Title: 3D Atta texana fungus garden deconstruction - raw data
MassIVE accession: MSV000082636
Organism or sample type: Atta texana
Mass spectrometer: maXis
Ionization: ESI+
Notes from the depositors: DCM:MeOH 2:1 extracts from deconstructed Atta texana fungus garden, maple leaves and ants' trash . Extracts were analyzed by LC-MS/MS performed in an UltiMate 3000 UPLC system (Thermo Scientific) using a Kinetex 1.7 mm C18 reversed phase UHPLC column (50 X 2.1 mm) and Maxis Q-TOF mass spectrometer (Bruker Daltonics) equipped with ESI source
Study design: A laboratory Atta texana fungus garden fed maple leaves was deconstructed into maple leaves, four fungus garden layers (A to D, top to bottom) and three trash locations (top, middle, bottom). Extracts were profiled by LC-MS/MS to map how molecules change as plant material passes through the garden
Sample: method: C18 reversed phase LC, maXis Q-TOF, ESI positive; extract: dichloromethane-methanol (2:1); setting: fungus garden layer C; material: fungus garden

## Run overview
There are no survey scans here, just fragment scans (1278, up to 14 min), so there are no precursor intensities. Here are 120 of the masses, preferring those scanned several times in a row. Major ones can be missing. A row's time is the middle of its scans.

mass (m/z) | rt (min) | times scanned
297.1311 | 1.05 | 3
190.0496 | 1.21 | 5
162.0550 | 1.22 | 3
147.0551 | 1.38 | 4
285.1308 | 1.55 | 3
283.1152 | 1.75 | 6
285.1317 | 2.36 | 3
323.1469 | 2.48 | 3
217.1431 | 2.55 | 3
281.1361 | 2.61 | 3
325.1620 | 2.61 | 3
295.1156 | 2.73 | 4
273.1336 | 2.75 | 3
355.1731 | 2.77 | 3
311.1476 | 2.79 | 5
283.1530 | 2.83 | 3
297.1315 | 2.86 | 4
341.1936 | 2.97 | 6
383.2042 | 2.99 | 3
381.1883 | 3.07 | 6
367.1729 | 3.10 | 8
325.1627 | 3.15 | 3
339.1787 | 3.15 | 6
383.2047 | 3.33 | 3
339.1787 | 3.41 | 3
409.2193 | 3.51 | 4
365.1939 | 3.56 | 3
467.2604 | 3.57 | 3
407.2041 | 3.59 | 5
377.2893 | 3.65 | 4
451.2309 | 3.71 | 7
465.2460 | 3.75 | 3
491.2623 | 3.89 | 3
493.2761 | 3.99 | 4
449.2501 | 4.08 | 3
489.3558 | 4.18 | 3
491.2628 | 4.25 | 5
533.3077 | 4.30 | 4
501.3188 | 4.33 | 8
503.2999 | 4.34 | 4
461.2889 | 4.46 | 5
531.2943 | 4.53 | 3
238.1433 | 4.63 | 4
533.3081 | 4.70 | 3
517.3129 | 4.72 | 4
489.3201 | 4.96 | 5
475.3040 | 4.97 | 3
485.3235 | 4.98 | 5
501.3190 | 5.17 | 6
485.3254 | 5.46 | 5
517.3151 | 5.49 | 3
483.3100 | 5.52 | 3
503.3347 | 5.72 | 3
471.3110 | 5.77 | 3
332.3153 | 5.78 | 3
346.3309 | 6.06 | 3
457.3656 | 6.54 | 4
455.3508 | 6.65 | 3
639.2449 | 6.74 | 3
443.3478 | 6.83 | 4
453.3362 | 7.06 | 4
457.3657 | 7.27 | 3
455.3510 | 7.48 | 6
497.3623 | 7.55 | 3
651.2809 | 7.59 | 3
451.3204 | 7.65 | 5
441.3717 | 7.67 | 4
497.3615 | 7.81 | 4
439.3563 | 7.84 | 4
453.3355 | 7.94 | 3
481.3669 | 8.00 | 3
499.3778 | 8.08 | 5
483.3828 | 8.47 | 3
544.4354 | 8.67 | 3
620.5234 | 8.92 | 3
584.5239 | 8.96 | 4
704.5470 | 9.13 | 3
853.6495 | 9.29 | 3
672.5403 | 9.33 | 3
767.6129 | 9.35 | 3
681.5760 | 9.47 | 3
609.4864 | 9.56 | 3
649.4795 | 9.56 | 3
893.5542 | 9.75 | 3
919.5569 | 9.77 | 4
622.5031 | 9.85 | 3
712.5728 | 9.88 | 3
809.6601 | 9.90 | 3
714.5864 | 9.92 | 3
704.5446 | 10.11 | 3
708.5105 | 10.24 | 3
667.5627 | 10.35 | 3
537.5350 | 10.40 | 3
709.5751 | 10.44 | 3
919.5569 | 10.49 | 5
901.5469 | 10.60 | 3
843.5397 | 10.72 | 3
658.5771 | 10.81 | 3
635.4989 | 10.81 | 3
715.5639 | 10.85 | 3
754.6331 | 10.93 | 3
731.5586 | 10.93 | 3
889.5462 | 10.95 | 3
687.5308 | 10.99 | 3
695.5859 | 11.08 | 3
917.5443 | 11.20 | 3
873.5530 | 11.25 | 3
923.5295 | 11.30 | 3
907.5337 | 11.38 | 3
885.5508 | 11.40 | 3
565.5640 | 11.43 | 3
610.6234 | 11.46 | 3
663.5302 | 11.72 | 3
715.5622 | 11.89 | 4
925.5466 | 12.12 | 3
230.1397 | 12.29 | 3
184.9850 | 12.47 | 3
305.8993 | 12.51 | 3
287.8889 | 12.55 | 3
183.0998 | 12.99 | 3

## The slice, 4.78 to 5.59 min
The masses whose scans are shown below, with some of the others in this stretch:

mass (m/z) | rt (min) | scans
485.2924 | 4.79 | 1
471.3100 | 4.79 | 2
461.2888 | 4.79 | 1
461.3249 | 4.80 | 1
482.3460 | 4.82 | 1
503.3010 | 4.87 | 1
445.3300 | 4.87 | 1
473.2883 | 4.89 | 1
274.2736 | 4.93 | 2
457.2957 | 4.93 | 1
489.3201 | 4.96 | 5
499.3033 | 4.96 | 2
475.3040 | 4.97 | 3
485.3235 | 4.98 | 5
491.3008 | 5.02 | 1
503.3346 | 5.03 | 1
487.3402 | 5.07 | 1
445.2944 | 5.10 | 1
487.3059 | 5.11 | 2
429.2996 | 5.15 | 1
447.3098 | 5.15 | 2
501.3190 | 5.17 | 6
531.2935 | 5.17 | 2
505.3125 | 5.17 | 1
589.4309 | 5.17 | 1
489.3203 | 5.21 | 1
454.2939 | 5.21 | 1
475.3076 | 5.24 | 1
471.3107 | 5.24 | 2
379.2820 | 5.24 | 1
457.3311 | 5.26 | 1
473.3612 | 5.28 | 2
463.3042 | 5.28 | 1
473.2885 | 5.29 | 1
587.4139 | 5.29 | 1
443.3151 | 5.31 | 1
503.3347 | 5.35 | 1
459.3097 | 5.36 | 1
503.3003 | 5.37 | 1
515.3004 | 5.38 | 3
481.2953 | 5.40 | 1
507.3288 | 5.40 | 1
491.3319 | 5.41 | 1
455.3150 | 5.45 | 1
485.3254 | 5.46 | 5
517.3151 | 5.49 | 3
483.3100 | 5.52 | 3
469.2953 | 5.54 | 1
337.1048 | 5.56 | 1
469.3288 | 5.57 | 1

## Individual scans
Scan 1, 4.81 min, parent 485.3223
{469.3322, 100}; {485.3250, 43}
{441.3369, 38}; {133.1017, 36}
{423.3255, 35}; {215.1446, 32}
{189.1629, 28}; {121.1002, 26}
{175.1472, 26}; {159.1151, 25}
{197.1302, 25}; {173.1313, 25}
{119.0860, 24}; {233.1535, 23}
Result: Small ions: 119.0860 C9H11+. Formula: undetermined. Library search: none.

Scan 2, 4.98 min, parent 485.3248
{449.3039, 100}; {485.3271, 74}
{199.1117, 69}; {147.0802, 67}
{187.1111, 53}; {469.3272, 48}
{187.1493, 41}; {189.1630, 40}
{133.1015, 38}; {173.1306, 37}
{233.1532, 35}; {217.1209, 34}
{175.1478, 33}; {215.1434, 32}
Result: C30H45O5+; most likely C30H44O5 as [M+H]+. No structure assigned.
Annotated peaks:
- 485.3271: precursor
- 449.3039: C30H41O3+ (2 H2O lost)
- 233.1532: C15H21O2+
- 215.1434: C15H19O+
- 199.1117: C14H15O+
- 189.1630: C14H21+
- 187.1111: C13H15O+
- 175.1478: C13H19+
- 147.0802: C10H11O+

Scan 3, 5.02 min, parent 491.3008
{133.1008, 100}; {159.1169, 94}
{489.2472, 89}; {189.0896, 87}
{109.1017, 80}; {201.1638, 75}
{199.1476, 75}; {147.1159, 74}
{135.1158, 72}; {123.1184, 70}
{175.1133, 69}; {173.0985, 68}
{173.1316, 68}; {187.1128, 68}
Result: Best ion formula, uncertain: C28H43O7+.

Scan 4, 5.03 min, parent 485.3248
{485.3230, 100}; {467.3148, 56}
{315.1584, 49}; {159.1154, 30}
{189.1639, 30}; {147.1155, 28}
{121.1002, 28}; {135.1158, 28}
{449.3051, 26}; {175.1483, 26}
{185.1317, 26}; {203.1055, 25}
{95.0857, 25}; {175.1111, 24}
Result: C30H45O5+; most likely C30H44O5 as [M+H]+. No structure assigned.
Annotated peaks:
- 485.3230: precursor
- 467.3148: C30H43O4+ (H2O lost)
- 449.3051: C30H41O3+ (2 H2O lost)
- 315.1584: C19H23O4+
- 203.1055: C13H15O2+
- 189.1639: C14H21+
- 185.1317: C14H17+
- 175.1483: C13H19+
- 175.1111: C12H15O+
- 95.0857: C7H11+

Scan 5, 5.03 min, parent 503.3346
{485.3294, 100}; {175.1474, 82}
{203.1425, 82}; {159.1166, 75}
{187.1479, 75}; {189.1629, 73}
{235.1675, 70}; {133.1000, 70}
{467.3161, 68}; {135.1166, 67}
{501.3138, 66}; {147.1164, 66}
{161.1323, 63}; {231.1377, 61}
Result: Composition C30H47O6+; not identified further.
Annotated peaks:
- 467.3161: C30H43O4+ (2 H2O lost)
- 231.1377: C15H19O2+
- 203.1425: C14H19O+
- 189.1629: C14H21+
- 187.1479: C14H19+
- 175.1474: C13H19+
- 161.1323: C12H17+
- 159.1166: C12H15+

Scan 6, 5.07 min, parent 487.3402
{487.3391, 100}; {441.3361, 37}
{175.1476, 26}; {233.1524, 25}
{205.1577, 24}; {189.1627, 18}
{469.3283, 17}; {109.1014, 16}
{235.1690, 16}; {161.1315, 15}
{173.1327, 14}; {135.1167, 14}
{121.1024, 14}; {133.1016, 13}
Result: C30H47O5+; most likely C30H46O5 as [M+H]+. No structure assigned. Class: Prenol lipids.
Annotated peaks:
- 487.3391: precursor
- 441.3361: C29H45O3+ (CH2O2 lost)
- 235.1690: C15H23O2+
- 233.1524: C15H21O2+
- 205.1577: C14H21O+
- 189.1627: C14H21+
- 175.1476: C13H19+
- 173.1327: C13H17+
- 161.1315: C12H17+
- 109.1014: C8H13+

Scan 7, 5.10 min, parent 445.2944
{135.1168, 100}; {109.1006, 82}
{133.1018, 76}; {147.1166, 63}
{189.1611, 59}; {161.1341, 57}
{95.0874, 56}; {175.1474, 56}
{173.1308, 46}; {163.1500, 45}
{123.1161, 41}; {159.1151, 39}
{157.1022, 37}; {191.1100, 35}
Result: Composition C27H41O5+; not identified further.

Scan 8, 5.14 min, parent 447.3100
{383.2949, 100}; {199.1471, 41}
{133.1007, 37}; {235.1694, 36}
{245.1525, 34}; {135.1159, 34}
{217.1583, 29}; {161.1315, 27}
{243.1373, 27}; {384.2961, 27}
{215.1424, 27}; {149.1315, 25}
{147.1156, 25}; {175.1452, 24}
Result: Composition C27H43O5+; not identified further.
Annotated peaks:
- 383.2949: C26H39O2+ (CH2O2 + H2O lost)
- 245.1525: C16H21O2+
- 243.1373: C16H19O2+
- 235.1694: C15H23O2+
- 217.1583: C15H21O+
- 215.1424: C15H19O+
- 199.1471: C15H19+
- 161.1315: C12H17+
- 149.1315: C11H17+

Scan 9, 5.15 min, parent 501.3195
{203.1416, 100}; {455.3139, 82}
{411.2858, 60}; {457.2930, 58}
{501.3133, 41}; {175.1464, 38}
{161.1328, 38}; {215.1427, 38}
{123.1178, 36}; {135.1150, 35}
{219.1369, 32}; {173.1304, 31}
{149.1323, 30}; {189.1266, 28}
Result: Best ion formula, uncertain: C30H45O6+.

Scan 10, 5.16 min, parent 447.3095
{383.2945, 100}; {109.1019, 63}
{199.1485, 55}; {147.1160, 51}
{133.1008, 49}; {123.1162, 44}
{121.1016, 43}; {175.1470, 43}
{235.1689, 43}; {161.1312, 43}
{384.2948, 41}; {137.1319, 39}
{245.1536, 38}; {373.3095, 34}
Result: Composition C27H43O5+; not identified further.
Annotated peaks:
- 383.2945: C26H39O2+ (CH2O2 + H2O lost)
- 373.3095: C25H41O2+ (C2H2O3 lost)
- 245.1536: C16H21O2+
- 235.1689: C15H23O2+
- 199.1485: C15H19+
- 175.1470: C13H19+
- 137.1319: C10H17+
- 123.1162: C9H15+
- 109.1019: C8H13+

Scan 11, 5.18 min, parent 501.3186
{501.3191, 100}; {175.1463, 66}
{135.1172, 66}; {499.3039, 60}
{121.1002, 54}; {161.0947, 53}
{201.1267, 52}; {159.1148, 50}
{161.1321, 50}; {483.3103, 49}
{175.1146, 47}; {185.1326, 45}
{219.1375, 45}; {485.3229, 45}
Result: Composition C30H45O6+; not identified further. A better scan would help confirm this.

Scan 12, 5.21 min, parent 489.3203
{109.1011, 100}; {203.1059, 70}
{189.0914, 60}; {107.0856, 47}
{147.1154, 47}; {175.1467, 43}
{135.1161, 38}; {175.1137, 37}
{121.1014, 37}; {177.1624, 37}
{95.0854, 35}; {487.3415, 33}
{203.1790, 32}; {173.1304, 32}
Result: C29H45O6+; most likely C29H44O6 as [M+H]+. No structure assigned.
Chance of each structure for C29H44O6 [M+H]+:
- CC1(C)CCC2(C(=O)O)CCC3=C(CCC4C3(C)CCC3C4(C)CC(O)C(O)C3(C)C(=O)O)C2C1 0.10
- antcin K, C=C(CCC(C)C1CCC2C3=C(C(=O)CC21C)C1(C)CCC(O)C(C)(O)C1CC3O)C(C)C(=O)O 0.06
- not listed 0.84
Annotated peaks:
- 203.1790: C15H23+
- 203.1059: C13H15O2+
- 189.0914: C12H13O2+
- 109.1011: C8H13+
- 107.0856: C8H11+
- 95.0854: C7H11+

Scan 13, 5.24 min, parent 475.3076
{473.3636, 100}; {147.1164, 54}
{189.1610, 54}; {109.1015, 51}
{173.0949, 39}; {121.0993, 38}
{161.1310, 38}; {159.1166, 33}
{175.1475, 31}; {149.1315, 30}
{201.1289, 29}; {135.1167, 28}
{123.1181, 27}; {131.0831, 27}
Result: Best ion formula, uncertain: C28H43O6+. A better scan would help confirm this.

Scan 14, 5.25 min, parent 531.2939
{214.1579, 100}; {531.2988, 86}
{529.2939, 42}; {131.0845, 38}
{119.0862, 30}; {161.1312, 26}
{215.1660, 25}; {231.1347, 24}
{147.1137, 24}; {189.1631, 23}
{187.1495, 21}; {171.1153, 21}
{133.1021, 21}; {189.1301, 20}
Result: Small ions: 119.0862 C9H11+. Formula: undetermined. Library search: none.

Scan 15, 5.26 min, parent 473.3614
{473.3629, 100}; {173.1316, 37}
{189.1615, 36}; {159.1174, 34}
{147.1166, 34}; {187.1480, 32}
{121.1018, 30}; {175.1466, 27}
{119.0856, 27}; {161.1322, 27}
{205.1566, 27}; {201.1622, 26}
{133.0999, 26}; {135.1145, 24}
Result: Composition C30H49O4+; not identified further.
Annotated peaks:
- 473.3629: precursor
- 187.1480: C14H19+
- 173.1316: C13H17+
- 161.1322: C12H17+
- 159.1174: C12H15+
- 119.0856: C9H11+

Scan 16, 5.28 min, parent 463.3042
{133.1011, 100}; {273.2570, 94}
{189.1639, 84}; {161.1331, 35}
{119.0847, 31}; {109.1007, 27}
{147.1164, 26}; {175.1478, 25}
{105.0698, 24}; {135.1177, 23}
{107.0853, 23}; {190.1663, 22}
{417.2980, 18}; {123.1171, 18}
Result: Composition C27H43O6+; not identified further.
Annotated peaks:
- 417.2980: C26H41O4+ (CH2O2 lost)
- 273.2570: C20H33+
- 189.1639: C14H21+
- 175.1478: C13H19+
- 161.1331: C12H17+
- 123.1171: C9H15+
- 119.0847: C9H11+
- 109.1007: C8H13+
- 107.0853: C8H11+
- 105.0698: C8H9+

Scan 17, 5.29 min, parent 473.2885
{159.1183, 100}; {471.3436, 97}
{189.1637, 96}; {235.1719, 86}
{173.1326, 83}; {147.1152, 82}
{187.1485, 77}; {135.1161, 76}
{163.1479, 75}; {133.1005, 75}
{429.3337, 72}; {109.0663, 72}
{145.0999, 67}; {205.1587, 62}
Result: Best ion formula, uncertain: C28H41O6+.

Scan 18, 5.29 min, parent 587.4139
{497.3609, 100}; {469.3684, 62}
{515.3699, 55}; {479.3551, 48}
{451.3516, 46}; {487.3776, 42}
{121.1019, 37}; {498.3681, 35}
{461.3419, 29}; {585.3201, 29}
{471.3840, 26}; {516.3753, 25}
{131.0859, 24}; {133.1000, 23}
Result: Small ions: 131.0859 C10H11+. Formula: undetermined. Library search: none.

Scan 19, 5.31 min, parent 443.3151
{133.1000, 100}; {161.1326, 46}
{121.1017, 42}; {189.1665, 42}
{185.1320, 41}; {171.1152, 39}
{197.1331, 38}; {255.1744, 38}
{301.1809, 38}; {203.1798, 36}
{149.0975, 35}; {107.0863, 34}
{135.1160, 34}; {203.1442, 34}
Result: Best ion formula, uncertain: C28H43O4+.

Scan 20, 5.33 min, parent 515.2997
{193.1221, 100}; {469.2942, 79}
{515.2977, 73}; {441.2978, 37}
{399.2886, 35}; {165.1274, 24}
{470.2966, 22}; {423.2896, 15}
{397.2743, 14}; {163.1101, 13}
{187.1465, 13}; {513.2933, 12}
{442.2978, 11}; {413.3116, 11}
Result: C30H43O7+; most likely C30H42O7 as [M+H]+. No structure assigned.
Annotated peaks:
- 469.2942: C29H41O5+ (CH2O2 lost)
- 441.2978: C28H41O4+ (C2H2O3 lost)
- 423.2896: C28H39O3+ (C2H4O4 lost)
- 399.2886: C26H39O3+
- 397.2743: C26H37O3+
- 193.1221: C12H17O2+
- 165.1274: C11H17O+

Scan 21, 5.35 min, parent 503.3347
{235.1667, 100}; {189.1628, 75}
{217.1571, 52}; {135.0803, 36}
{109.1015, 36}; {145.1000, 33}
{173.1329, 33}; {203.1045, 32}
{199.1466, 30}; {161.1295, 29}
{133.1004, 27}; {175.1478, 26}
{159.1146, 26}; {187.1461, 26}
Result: Composition C30H47O6+; not identified further. A better scan would help confirm this.

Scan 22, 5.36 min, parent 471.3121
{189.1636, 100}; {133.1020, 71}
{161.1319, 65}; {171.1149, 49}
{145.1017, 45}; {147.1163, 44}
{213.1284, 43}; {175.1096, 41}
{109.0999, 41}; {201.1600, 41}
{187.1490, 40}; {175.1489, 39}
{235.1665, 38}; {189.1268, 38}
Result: Best ion formula, uncertain: C29H43O5+. A better scan would help confirm this.

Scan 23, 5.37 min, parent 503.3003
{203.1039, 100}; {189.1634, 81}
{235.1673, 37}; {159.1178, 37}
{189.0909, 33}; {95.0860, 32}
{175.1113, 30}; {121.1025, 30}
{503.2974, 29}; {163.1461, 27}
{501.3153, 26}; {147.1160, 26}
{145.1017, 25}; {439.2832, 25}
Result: C29H43O7+; most likely C29H42O7 as [M+H]+. No structure assigned.

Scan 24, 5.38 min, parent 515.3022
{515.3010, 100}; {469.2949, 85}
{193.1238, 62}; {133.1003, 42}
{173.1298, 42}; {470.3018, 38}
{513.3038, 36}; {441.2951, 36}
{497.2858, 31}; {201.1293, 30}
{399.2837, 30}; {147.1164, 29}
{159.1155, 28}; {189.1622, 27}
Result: Composition C30H43O7+; not identified further. A better scan would help confirm this.

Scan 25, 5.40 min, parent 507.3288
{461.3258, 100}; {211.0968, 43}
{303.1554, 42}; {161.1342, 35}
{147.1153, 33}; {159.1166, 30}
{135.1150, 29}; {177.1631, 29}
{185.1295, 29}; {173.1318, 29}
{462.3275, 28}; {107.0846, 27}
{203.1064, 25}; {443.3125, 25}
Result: Best ion formula, uncertain: C29H47O7+. This ion alone may not settle the call.
Annotated peaks:
- 461.3258: C28H45O5+ (CH2O2 lost)
- 211.0968: C11H15O4+
- 203.1064: C13H15O2+
- 177.1631: C13H21+
- 173.1318: C13H17+
- 159.1166: C12H15+
- 107.0846: C8H11+

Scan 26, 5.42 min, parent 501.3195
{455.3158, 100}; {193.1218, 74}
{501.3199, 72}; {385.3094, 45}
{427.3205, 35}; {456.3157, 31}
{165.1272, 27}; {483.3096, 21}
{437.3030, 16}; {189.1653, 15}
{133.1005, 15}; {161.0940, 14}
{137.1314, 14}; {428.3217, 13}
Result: C30H45O6+; most likely C30H44O6 as [M+H]+. No structure assigned.
Annotated peaks:
- 501.3199: precursor
- 483.3096: C30H43O5+ (H2O lost)
- 455.3158: C29H43O4+ (CH2O2 lost)
- 437.3030: C29H41O3+ (CH2O2 + H2O lost)
- 427.3205: C28H43O3+ (C2H2O3 lost)
- 385.3094: C26H41O2+
- 193.1218: C12H17O2+
- 165.1272: C11H17O+
- 137.1314: C10H17+

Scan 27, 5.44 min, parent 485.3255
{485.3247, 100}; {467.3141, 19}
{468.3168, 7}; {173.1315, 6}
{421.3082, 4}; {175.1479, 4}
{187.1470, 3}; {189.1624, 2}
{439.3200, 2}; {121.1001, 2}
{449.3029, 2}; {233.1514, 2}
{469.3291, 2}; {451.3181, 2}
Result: Composition C30H45O5+; not identified further.
Annotated peaks:
- 485.3247: precursor
- 467.3141: C30H43O4+ (H2O lost)
- 449.3029: C30H41O3+ (2 H2O lost)
- 439.3200: C29H43O3+ (CH2O2 lost)
- 421.3082: C29H41O2+ (CH2O2 + H2O lost)
- 187.1470: C14H19+
- 175.1479: C13H19+
- 173.1315: C13H17+

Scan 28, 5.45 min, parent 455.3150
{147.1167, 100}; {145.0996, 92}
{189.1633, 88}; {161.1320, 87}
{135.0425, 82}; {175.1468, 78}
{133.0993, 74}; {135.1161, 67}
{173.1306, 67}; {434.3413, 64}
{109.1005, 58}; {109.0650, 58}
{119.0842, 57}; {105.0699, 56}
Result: Composition C29H43O4+; not identified further.
Annotated peaks:
- 189.1633: C14H21+
- 161.1320: C12H17+
- 109.1005: C8H13+
- 109.0650: C7H9O+
- 105.0699: C8H9+

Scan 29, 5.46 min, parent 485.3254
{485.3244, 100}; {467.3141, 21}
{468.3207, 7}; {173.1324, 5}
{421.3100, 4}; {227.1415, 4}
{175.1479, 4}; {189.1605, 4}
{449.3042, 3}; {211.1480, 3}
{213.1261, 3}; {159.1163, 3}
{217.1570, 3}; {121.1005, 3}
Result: C30H45O5+; most likely C30H44O5 as [M+H]+. No structure assigned.
Annotated peaks:
- 485.3244: precursor
- 468.3207: C30H44O4+•
- 467.3141: C30H43O4+ (H2O lost)
- 449.3042: C30H41O3+ (2 H2O lost)
- 421.3100: C29H41O2+ (CH2O2 + H2O lost)
- 211.1480: C16H19+
- 175.1479: C13H19+
- 173.1324: C13H17+
- 159.1163: C12H15+

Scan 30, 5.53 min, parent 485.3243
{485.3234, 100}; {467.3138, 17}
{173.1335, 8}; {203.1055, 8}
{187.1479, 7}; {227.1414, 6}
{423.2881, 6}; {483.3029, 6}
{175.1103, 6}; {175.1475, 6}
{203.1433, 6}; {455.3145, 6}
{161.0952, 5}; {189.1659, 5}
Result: Composition C30H45O5+; not identified further.
Annotated peaks:
- 485.3234: precursor
- 467.3138: C30H43O4+ (H2O lost)
- 455.3145: C29H43O4+ (CH2O lost)
- 423.2881: C28H39O3+ (C2H6O2 lost)
- 203.1433: C14H19O+
- 203.1055: C13H15O2+
- 187.1479: C14H19+
- 175.1475: C13H19+
- 161.0952: C11H13O+

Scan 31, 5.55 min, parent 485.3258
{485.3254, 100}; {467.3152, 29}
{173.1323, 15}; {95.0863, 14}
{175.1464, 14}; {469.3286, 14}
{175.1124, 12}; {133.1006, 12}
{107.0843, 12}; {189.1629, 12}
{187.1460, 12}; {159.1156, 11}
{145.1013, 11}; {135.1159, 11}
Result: Composition C30H45O5+; not identified further.
Annotated peaks:
- 485.3254: precursor
- 467.3152: C30H43O4+ (H2O lost)
- 189.1629: C14H21+
- 175.1124: C12H15O+
- 173.1323: C13H17+
- 95.0863: C7H11+

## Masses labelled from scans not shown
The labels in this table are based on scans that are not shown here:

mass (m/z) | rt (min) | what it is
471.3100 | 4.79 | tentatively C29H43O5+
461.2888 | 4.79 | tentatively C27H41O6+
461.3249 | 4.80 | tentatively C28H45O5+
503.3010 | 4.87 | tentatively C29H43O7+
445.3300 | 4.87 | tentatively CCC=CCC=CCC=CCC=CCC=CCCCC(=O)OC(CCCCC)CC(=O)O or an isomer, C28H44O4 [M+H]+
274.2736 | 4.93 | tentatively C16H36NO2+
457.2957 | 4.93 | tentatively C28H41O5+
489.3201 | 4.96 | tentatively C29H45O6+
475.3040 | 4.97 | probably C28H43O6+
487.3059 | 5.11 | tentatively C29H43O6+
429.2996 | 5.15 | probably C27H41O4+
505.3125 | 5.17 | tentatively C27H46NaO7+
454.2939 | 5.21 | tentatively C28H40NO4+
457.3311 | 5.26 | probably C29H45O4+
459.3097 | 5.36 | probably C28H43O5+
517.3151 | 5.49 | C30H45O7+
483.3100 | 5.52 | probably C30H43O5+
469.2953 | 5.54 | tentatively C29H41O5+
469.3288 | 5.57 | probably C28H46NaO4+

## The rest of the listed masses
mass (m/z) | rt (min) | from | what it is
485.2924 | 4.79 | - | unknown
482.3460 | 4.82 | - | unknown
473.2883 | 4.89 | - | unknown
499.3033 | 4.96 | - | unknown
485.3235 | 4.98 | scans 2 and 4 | probably C30H44O5 [M+H]+
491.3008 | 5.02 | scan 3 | tentatively C28H43O7+
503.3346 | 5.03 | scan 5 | C30H47O6+
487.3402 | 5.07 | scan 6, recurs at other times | probably C30H46O5 [M+H]+ (perhaps background, or a peak's tail)
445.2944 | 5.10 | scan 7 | probably C27H41O5+
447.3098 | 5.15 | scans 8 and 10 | C27H43O5+
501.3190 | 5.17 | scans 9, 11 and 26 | probably C30H44O6 [M+H]+
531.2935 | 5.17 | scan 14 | unknown
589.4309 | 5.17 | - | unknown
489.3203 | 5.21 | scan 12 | probably C29H44O6 [M+H]+
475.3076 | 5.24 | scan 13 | tentatively C28H43O6+
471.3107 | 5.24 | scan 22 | tentatively C29H43O5+
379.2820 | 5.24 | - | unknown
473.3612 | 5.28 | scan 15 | C30H49O4+
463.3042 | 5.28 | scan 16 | C27H43O6+
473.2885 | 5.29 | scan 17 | tentatively C28H41O6+
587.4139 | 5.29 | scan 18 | unknown
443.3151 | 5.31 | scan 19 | tentatively C28H43O4+
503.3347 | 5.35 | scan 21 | probably C30H47O6+
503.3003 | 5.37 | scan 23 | probably C29H42O7 [M+H]+
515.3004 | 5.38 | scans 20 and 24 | probably C30H42O7 [M+H]+
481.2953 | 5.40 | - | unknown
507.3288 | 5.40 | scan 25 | tentatively C29H47O7+
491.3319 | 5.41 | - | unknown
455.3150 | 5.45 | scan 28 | C29H43O4+
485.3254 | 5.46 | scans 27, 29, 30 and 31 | probably C30H44O5 [M+H]+
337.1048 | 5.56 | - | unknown